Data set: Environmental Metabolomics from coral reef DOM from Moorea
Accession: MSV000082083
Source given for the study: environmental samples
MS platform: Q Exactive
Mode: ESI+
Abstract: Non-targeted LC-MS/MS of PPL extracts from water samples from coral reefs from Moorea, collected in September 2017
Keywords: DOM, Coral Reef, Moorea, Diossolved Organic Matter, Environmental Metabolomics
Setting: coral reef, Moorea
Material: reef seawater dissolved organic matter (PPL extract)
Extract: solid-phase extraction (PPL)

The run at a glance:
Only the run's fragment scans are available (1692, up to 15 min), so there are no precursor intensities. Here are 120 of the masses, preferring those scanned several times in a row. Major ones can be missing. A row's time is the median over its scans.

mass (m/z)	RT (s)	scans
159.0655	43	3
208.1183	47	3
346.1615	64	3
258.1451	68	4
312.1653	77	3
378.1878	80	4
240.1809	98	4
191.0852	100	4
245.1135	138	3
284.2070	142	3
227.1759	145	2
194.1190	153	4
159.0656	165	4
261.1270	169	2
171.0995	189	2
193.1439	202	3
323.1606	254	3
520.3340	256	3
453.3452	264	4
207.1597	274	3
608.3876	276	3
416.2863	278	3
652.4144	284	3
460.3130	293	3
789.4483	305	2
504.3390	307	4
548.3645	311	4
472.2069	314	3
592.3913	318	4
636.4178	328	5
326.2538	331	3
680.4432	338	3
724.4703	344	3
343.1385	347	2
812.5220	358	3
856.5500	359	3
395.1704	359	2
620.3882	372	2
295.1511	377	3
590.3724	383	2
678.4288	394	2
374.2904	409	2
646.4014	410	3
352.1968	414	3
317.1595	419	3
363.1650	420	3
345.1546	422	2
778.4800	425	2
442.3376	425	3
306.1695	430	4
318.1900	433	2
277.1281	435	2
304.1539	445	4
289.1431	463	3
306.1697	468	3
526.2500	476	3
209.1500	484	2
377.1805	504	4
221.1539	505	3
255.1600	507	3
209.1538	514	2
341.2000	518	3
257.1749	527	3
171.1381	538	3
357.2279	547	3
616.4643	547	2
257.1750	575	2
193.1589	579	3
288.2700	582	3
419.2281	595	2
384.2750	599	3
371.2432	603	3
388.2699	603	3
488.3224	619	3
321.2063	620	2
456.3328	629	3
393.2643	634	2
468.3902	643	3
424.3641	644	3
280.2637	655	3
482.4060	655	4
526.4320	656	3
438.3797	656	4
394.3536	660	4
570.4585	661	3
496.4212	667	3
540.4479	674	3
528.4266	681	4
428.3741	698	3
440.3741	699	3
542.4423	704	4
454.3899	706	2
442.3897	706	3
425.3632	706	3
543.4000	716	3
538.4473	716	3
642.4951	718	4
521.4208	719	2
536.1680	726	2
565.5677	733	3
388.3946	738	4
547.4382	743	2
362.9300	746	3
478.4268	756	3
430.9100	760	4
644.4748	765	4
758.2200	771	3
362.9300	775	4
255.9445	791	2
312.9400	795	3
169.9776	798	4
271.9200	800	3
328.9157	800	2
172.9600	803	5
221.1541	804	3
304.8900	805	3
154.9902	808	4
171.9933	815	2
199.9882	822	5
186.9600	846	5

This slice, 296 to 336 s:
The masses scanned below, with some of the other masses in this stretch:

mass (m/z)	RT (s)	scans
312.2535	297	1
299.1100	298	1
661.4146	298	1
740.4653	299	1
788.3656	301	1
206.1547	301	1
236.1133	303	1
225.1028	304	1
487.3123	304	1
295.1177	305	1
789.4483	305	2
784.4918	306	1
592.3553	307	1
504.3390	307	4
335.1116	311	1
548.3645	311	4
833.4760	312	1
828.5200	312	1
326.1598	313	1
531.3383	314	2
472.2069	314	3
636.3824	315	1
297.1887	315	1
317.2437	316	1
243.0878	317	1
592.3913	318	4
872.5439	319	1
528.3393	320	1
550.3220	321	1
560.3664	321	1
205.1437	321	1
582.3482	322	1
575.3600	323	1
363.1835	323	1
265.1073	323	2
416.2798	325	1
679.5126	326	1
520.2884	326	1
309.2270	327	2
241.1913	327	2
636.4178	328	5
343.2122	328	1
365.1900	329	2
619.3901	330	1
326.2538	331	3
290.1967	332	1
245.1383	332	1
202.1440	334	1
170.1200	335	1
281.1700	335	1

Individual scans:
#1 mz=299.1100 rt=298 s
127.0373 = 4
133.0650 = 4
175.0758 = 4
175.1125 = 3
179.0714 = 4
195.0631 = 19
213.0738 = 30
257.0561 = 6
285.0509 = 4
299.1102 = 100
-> Ion C12H20NaO7+, likely [M+Na]+ of C12H20O7; structure open. A better scan would help confirm this. Confidence 0.92.
Chance of each structure for C12H20O7 [M+Na]+: 3R-[3R-(3R-Hydroxybutyryloxy)-butyryloxy)buteric acid, CC(O)CC(=O)OC(C)CC(=O)OC(C)CC(=O)O: 20%; other: 80%

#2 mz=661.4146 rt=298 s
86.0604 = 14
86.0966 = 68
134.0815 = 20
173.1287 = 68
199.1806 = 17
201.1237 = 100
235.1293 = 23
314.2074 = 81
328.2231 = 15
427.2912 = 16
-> Small ions: 134.0815 C5H12NO3+, 86.0966 C5H12N+, 86.0604 C4H8NO+. Possible markers: 86.0966 (leucine or isoleucine immonium).

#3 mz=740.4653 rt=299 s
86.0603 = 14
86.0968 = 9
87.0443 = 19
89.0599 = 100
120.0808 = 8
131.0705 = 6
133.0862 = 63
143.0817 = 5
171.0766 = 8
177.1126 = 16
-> Fragment formulas: 133.0862 C6H13O3+, 89.0599 C4H9O2+, 87.0443 C4H7O2+. [M+NH4]+ of C32H66O17, probably HO-PEG16-OH, OCCOCCOCCOCCOCCOCCOCCOCCOCCOCCOCCOCCOCCOCCOCCOCCO. Confidence 0.81. Likely class: Organooxygen compounds.
Chance of each structure for C32H66O17 [M+NH4]+: HO-PEG16-OH, OCCOCCOCCOCCOCCOCCOCCOCCOCCOCCOCCOCCOCCOCCOCCOCCO: 81%; other: 19%

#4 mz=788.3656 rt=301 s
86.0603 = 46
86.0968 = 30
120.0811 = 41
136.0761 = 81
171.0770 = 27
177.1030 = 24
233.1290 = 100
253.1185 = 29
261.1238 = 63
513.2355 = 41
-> Assigned ions: 233.1290 C13H17N2O2+, 136.0761 C8H10NO+. Ion C40H50N7O10+, likely [M+H]+ of C40H49N7O10; structure open. Confidence 0.84.

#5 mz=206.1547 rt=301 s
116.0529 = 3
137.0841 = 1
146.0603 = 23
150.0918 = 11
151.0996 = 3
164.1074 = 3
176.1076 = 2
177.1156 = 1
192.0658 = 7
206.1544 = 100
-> Neutral losses: C3H6 to 164.1074, C4H8 to 150.0918. Assigned ions: 176.1076 C11H14NO+, 164.1074 C10H14NO+, 150.0918 C9H12NO+. Ion formula probably C13H20NO+.

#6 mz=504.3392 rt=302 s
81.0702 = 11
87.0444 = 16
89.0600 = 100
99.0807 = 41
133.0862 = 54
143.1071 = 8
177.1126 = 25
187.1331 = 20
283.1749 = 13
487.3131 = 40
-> Peaks explained: 487.3131 C22H47O11+, 187.1331 C10H19O3+, 177.1126 C8H17O4+, 133.0862 C6H13O3+, 99.0807 C6H11O+, 89.0600 C4H9O2+. Ion C22H50NO11+, likely [M+NH4]+ of C22H46O11; structure open. Confidence 0.98. Likely class: Organooxygen compounds.

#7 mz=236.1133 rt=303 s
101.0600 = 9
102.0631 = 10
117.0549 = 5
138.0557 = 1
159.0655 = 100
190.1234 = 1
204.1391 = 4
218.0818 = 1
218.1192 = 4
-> Assigned product ions: 159.0655 C7H11O4+, 117.0549 C5H9O3+, 101.0600 C5H9O2+. [M+NH4]+ of C9H14O6, probably triacetin, CC(=O)OCC(COC(C)=O)OC(C)=O. Confidence 0.73.
Chance of each structure for C9H14O6 [M+NH4]+: triacetin, CC(=O)OCC(COC(C)=O)OC(C)=O: 73%; 1,1-diacetyloxypropan-2-yl acetate, CC(=O)OC(C)C(OC(C)=O)OC(C)=O: 6%; other: 21%

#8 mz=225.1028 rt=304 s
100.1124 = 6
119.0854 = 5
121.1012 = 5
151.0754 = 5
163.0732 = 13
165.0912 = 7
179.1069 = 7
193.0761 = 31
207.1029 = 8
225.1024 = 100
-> Neutral losses: CH4O to 193.0761. Small ions: 121.1012 C9H13+, 119.0854 C9H11+.

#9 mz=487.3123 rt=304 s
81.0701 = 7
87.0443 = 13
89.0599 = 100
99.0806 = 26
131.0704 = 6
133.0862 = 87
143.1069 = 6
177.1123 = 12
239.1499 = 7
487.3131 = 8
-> Appears at about the same time as scan 6, and together they fit one molecule, C22H46O11, as [M+NH4]+ there and [M+H]+ here. The ion is then C22H47O11+.

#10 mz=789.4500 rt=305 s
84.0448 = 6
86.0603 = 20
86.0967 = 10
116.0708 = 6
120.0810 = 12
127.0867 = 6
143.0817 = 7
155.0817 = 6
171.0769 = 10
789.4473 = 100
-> Small ions: 143.0817 C6H11N2O2+, 120.0810 C8H10N+, 116.0708 C5H10NO2+, 86.0967 C5H12N+, 86.0603 C4H8NO+. Possible markers: 120.0810 (phenylalanine immonium), 86.0967 (leucine or isoleucine immonium).

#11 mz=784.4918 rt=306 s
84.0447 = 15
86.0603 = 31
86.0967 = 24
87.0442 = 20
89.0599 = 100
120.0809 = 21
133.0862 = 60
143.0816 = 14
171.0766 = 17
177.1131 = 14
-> Ion formula probably C34H74NO18+. Confidence 0.79. Likely class: Organooxygen compounds.

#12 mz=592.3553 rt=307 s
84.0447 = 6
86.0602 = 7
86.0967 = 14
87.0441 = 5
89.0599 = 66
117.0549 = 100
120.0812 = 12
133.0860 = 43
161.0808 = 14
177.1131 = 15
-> Peaks explained: 117.0549 C5H9O3+, 89.0599 C4H9O2+. [M+NH4]+ of C25H50O14, probably COC(=O)COCCOCCOCCOCCOCCOCCOCCOCCOCCOCCOCCO. Confidence 0.72. Likely class: Carboxylic acids and derivatives.
Chance of each structure for C25H50O14 [M+NH4]+: COC(=O)COCCOCCOCCOCCOCCOCCOCCOCCOCCOCCOCCO: 72%; other: 28%

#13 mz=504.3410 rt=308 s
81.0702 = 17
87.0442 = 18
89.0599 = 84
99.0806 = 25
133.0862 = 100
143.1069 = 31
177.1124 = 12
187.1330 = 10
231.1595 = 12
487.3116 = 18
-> Fragment formulas: 143.1069 C8H15O2+, 133.0862 C6H13O3+, 89.0599 C4H9O2+. Ion C22H50NO11+, likely [M+NH4]+ of C22H46O11; structure open. Confidence 1.00. Likely class: Organooxygen compounds.

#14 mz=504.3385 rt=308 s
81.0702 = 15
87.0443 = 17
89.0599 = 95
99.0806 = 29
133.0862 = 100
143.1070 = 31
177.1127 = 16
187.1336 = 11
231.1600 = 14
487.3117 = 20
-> Ion C22H50NO11+, likely [M+NH4]+ of C22H46O11; structure open. Confidence 1.00. Likely class: Organooxygen compounds.

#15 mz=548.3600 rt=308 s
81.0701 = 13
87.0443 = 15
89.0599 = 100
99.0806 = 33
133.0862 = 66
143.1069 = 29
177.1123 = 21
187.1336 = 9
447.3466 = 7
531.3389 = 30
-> Peaks explained: 133.0862 C6H13O3+, 89.0599 C4H9O2+. Ion C24H54NO12+, likely [M+NH4]+ of C24H50O12; structure open. Confidence 0.98. Likely class: Organooxygen compounds.

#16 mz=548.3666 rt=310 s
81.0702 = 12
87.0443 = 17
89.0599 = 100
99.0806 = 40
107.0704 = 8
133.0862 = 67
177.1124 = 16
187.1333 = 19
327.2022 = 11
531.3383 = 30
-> Assigned product ions: 531.3383 C24H51O12+, 187.1333 C10H19O3+, 133.0862 C6H13O3+, 99.0806 C6H11O+, 89.0599 C4H9O2+, 87.0443 C4H7O2+. Ion C24H54NO12+, likely [M+NH4]+ of C24H50O12; structure open. Confidence 0.99. Likely class: Organooxygen compounds.

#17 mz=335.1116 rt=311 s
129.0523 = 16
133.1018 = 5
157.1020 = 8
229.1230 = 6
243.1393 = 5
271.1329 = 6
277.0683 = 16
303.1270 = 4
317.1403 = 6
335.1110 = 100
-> Assigned product ions: 277.0683 C12H14NaO6+, 157.1020 C12H13+, 133.1018 C10H13+, 129.0523 C4H10NaO3+. Ion C15H20NaO7+, likely [M+Na]+ of C15H20O7; structure open. Confidence 0.92.

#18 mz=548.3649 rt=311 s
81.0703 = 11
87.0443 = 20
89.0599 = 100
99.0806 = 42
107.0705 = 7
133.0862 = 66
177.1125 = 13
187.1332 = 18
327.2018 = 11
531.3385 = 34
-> Assigned ions: 133.0862 C6H13O3+, 99.0806 C6H11O+, 89.0599 C4H9O2+. Ion C24H54NO12+, likely [M+NH4]+ of C24H50O12; structure open. Confidence 0.98. Likely class: Organooxygen compounds.

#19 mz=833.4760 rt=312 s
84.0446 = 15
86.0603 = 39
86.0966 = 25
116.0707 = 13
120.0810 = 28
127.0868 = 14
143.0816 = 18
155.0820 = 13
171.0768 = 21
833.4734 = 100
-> Small ions: 143.0816 C6H11N2O2+, 120.0810 C8H10N+, 86.0966 C5H12N+, 86.0603 C4H8NO+, 84.0446 C4H6NO+. Possible markers: 120.0810 (phenylalanine immonium), 86.0966 (leucine or isoleucine immonium), 84.0446 (glutamate or glutamine fragment).

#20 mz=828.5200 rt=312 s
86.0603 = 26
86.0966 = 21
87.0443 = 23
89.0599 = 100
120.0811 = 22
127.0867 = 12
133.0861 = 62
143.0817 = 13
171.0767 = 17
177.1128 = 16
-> Ion formula probably C36H78NO19+. Confidence 0.79. Likely class: Organooxygen compounds. A better scan would help confirm this.

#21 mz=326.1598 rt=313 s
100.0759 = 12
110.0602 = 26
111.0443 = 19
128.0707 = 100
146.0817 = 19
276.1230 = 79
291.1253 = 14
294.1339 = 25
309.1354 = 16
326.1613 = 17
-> Fragments: 294.1339 C15H20NO5+, 276.1230 C15H18NO4+, 128.0707 C6H10NO2+, 110.0602 C6H8NO+. Composition C16H24NO6+; not identified further. Confidence 1.00.

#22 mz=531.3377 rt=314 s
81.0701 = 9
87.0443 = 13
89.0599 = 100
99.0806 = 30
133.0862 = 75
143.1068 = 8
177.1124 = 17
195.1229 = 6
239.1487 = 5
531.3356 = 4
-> Comes out with scan 15, and the two masses fit one molecule, C24H50O12, as [M+NH4]+ there and [M+H]+ here. That would make the ion C24H51O12+.

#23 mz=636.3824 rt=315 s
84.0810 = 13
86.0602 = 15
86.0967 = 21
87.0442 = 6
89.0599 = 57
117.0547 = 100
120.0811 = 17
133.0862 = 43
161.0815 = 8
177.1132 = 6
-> Composition C27H58NO15+; not identified further. Confidence 0.98. Likely class: Carboxylic acids and derivatives.

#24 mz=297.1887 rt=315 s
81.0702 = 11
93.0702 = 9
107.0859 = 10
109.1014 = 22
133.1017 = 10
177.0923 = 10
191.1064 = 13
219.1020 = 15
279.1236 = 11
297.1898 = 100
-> Small ions: 133.1017 C10H13+, 109.1014 C8H13+, 107.0859 C8H11+, 93.0702 C7H9+, 81.0702 C6H9+.

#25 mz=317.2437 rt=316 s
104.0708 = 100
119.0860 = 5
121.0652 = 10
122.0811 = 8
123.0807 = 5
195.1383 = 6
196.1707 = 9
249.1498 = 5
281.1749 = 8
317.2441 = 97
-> Small ions: 122.0811 C4H12NO3+, 104.0708 C4H10NO2+. Ranked ion formulas (unconfirmed): C16H33N2O4+ 0.28.

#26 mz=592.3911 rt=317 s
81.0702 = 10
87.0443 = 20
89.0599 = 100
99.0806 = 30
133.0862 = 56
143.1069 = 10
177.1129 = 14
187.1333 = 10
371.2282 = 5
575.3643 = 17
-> Fragment formulas: 133.0862 C6H13O3+, 99.0806 C6H11O+, 89.0599 C4H9O2+, 87.0443 C4H7O2+. Ion C26H58NO13+, likely [M+NH4]+ of C26H54O13; structure open. Confidence 0.98. Likely class: Organooxygen compounds.

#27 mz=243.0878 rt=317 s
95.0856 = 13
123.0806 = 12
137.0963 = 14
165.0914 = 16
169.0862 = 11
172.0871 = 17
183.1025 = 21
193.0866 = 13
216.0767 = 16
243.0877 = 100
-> Neutral losses: HCN to 216.0767. Fragments: 216.0767 C11H10N3O2+, 172.0871 C10H10N3+. Composition C12H11N4O2+; not identified further.

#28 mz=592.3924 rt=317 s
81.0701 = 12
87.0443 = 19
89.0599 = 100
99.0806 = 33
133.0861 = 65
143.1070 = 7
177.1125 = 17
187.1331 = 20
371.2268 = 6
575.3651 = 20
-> Ion C26H58NO13+, likely [M+NH4]+ of C26H54O13; structure open. Confidence 0.98. Likely class: Organooxygen compounds.

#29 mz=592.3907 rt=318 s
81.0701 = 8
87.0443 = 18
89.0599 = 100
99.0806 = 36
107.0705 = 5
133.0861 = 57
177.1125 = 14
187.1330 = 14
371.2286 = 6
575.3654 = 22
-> Assigned product ions: 575.3654 C26H55O13+, 133.0861 C6H13O3+, 99.0806 C6H11O+, 89.0599 C4H9O2+. Ion C26H58NO13+, likely [M+NH4]+ of C26H54O13; structure open. Confidence 0.98. Likely class: Organooxygen compounds.

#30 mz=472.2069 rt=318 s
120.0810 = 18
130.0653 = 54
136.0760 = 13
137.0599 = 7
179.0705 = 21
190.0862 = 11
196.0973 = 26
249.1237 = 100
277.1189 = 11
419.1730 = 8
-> Small ions: 130.0653 C9H8N+, 120.0810 C8H10N+. Possible markers: 130.0653 (indole methylene), 120.0810 (phenylalanine immonium).

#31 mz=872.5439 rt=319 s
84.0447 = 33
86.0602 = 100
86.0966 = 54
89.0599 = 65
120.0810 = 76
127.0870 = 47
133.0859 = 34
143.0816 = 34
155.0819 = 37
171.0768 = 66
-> Ion formula probably C38H82NO20+. Confidence 0.90. Likely class: Organooxygen compounds. A better scan would help confirm this.

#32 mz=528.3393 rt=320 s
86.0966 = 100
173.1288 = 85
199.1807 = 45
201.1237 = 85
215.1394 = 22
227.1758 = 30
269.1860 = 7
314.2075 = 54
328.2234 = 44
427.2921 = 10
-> Fragment formulas: 328.2234 C16H30N3O4+, 314.2075 C15H28N3O4+, 201.1237 C9H17N2O3+, 199.1807 C11H23N2O+, 173.1288 C8H17N2O2+, 86.0966 C5H12N+. Ion C25H46N5O7+, likely [M+H]+ of C25H45N5O7; structure open. Confidence 0.97. Likely class: Carboxylic acids and derivatives.

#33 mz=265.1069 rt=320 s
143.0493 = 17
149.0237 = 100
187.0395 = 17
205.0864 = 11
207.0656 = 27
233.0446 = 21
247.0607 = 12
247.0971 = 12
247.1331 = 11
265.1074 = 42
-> Neutral losses: H2O to 247.0971, C2H4O2 to 205.0864. Assigned product ions: 207.0656 C11H11O4+, 187.0395 C11H7O3+, 149.0237 C8H5O3+, 143.0493 C10H7O+. Ion C14H17O5+, likely [M+H]+ of C14H16O5; structure open. Confidence 0.85.

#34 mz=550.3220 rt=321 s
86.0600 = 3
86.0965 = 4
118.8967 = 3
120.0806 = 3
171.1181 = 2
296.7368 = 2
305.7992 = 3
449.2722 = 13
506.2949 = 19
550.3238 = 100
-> Elutes with scan 32, and the two masses fit one molecule, C25H45N5O7, as [M+H]+ there and [M+Na]+ here. That would make the ion C25H45N5NaO7+.

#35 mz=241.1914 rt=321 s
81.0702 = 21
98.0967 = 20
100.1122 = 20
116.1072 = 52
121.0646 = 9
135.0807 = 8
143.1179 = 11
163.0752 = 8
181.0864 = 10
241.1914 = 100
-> Assigned ions: 116.1072 C6H14NO+, 100.1122 C6H14N+, 98.0967 C6H12N+, 81.0702 C6H9+. Ion C13H25N2O2+, likely [M+H]+ of C13H24N2O2; structure open. Confidence 0.90.
Chance of each structure for C13H24N2O2 [M+H]+: 1-cyclohexyl-3-(4-hydroxycyclohexyl)urea, O=C(NC1CCCCC1)NC1CCC(O)CC1: 18%; other: 82%

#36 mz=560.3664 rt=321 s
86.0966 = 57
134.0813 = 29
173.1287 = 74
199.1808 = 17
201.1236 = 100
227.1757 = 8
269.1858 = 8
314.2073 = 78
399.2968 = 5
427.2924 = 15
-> Small ions: 134.0813 C5H12NO3+, 86.0966 C5H12N+. Possible markers: 86.0966 (leucine or isoleucine immonium).

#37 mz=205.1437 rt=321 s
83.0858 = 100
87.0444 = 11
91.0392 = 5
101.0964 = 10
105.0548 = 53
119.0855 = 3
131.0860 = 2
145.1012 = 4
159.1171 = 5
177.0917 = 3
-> Fragment formulas: 105.0548 C4H9O3+, 83.0858 C6H11+. Ion C10H21O4+, likely [M+H]+ of C10H20O4; structure open. Confidence 0.99.
Chance of each structure for C10H20O4 [M+H]+: COCCC(=O)OCCCCCCO (in silico): 8%; CC(O)CC(=O)OCCCCCCO (in silico): 3%; other: 89%

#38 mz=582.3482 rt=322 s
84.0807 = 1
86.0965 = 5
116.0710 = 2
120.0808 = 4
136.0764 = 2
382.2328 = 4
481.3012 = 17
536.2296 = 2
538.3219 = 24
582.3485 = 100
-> Small ions: 136.0764 C8H10NO+, 120.0808 C8H10N+, 116.0710 C5H10NO2+, 86.0965 C5H12N+, 84.0807 C5H10N+. Possible markers: 120.0808 (phenylalanine immonium), 86.0965 (leucine or isoleucine immonium).

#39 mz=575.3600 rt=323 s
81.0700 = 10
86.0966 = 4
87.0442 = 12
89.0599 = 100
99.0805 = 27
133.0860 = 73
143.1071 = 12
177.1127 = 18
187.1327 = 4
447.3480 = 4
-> Ion C26H55O13+, likely [M+H]+ of C26H54O13; structure open. Confidence 0.81. Likely class: Organooxygen compounds.
Chance of each structure for C26H54O13 [M+H]+: CCC(CO)(COCCOCCOCCOCCOCCO)COCCOCCOCCOCCOCCO (in silico): 11%; other: 89%

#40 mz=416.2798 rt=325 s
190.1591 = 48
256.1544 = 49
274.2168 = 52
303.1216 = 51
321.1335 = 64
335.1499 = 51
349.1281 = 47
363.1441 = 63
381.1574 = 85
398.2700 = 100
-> Neutral losses: H2O to 398.2700.

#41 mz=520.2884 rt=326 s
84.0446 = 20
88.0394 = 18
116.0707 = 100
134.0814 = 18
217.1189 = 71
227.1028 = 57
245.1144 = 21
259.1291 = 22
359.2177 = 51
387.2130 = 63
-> Fragment formulas: 217.1189 C9H17N2O4+, 116.0707 C5H10NO2+. Ion C23H42N3O10+, likely [M+H]+ of C23H41N3O10; structure open. Confidence 0.83.

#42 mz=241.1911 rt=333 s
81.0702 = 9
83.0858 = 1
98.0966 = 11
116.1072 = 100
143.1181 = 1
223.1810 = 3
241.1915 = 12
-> Fragment formulas: 116.1072 C6H14NO+, 98.0966 C6H12N+, 81.0702 C6H9+. Composition C13H25N2O2+; not identified further. Confidence 1.00. Likely class: Organooxygen compounds.

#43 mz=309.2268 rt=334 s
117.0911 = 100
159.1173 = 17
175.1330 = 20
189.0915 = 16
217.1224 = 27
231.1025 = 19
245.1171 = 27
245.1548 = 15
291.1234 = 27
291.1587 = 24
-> Peaks explained: 175.1330 C9H19O3+, 117.0911 C6H13O2+. Ion C15H33O6+, likely [M+H]+ of C15H32O6; structure open. Much of the strong signal is not assigned to this ion.

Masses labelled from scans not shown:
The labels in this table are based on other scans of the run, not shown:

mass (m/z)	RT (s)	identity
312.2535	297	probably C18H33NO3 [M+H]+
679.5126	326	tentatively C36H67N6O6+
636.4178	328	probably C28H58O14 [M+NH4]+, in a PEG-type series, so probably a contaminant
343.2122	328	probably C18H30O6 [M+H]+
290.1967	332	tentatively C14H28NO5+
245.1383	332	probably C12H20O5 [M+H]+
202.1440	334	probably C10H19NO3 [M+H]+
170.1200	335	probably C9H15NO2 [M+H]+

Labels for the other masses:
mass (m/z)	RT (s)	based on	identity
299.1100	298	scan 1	probably C12H20O7 [M+Na]+
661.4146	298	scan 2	unknown
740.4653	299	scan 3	likely HO-PEG16-OH, C32H66O17 [M+NH4]+, usually a lab contaminant
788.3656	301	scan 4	probably C40H49N7O10 [M+H]+
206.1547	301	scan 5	tentatively C13H20NO+
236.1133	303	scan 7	likely triacetin, C9H14O6 [M+NH4]+
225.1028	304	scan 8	unknown
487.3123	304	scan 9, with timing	probably [M+H]+ of the molecule that gives 504.3390 (C22H46O11), in a PEG-type series, so probably a contaminant
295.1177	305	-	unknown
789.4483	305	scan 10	unknown
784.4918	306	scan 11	tentatively C34H74NO18+, in a PEG-type series, so probably a contaminant
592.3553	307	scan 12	likely COC(=O)COCCOCCOCCOCCOCCOCCOCCOCCOCCOCCOCCO, C25H50O14 [M+NH4]+, usually a lab contaminant
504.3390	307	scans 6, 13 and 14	probably C22H46O11 [M+NH4]+, in a PEG-type series, so probably a contaminant
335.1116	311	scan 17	probably C15H20O7 [M+Na]+
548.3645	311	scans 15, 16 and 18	probably C24H50O12 [M+NH4]+, in a PEG-type series, so probably a contaminant
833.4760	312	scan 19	unknown
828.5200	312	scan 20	tentatively C36H78NO19+, in a PEG-type series, so probably a contaminant
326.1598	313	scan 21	C16H24NO6+
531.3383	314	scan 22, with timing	probably [M+H]+ of the molecule that gives 548.3645 (C24H50O12), in a PEG-type series, so probably a contaminant
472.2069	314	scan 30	unknown
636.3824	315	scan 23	C27H58NO15+
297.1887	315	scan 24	unknown
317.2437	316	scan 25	unknown
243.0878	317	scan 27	probably C12H11N4O2+
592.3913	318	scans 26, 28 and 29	probably C26H54O13 [M+NH4]+, in a PEG-type series, so probably a contaminant
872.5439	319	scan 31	tentatively C38H82NO20+, in a PEG-type series, so probably a contaminant
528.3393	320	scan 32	probably C25H45N5O7 [M+H]+
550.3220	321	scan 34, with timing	probably [M+Na]+ of the molecule that gives 528.3393 (C25H45N5O7)
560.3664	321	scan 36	unknown
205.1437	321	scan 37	probably C10H20O4 [M+H]+
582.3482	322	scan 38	unknown
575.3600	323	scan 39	probably C26H54O13 [M+H]+
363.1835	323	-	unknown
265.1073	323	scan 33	probably C14H16O5 [M+H]+
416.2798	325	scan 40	unknown
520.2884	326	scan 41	probably C23H41N3O10 [M+H]+
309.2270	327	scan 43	probably C15H32O6 [M+H]+ (the spectrum may be mixed)
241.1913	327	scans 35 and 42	probably C13H24N2O2 [M+H]+
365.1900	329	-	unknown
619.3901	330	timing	probably [M+H]+ of the molecule that gives 636.4178 (C28H58O14), in a PEG-type series, so probably a contaminant
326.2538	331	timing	probably [M+NH4]+ of the molecule that gives 309.2270 (C15H32O6)
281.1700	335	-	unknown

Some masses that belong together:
- At 307 s, 2 masses probably come from one molecule, C22H46O11, in a PEG-type series, so probably a contaminant: 504.3390 [M+NH4]+ and 487.3123 [M+H]+.
- At 311 s, 2 masses probably come from one molecule, C24H50O12, in a PEG-type series, so probably a contaminant: 548.3645 [M+NH4]+ and 531.3383 [M+H]+.
- At 320 s, 2 masses probably come from one molecule, C25H45N5O7: 528.3393 [M+H]+ and 550.3220 [M+Na]+.
- At 327 s, 2 masses probably come from one molecule, C15H32O6: 309.2270 [M+H]+ and 326.2538 [M+NH4]+.
- At 328 s, 2 masses probably come from one molecule, C28H58O14, in a PEG-type series, so probably a contaminant: 636.4178 [M+NH4]+ and 619.3901 [M+H]+.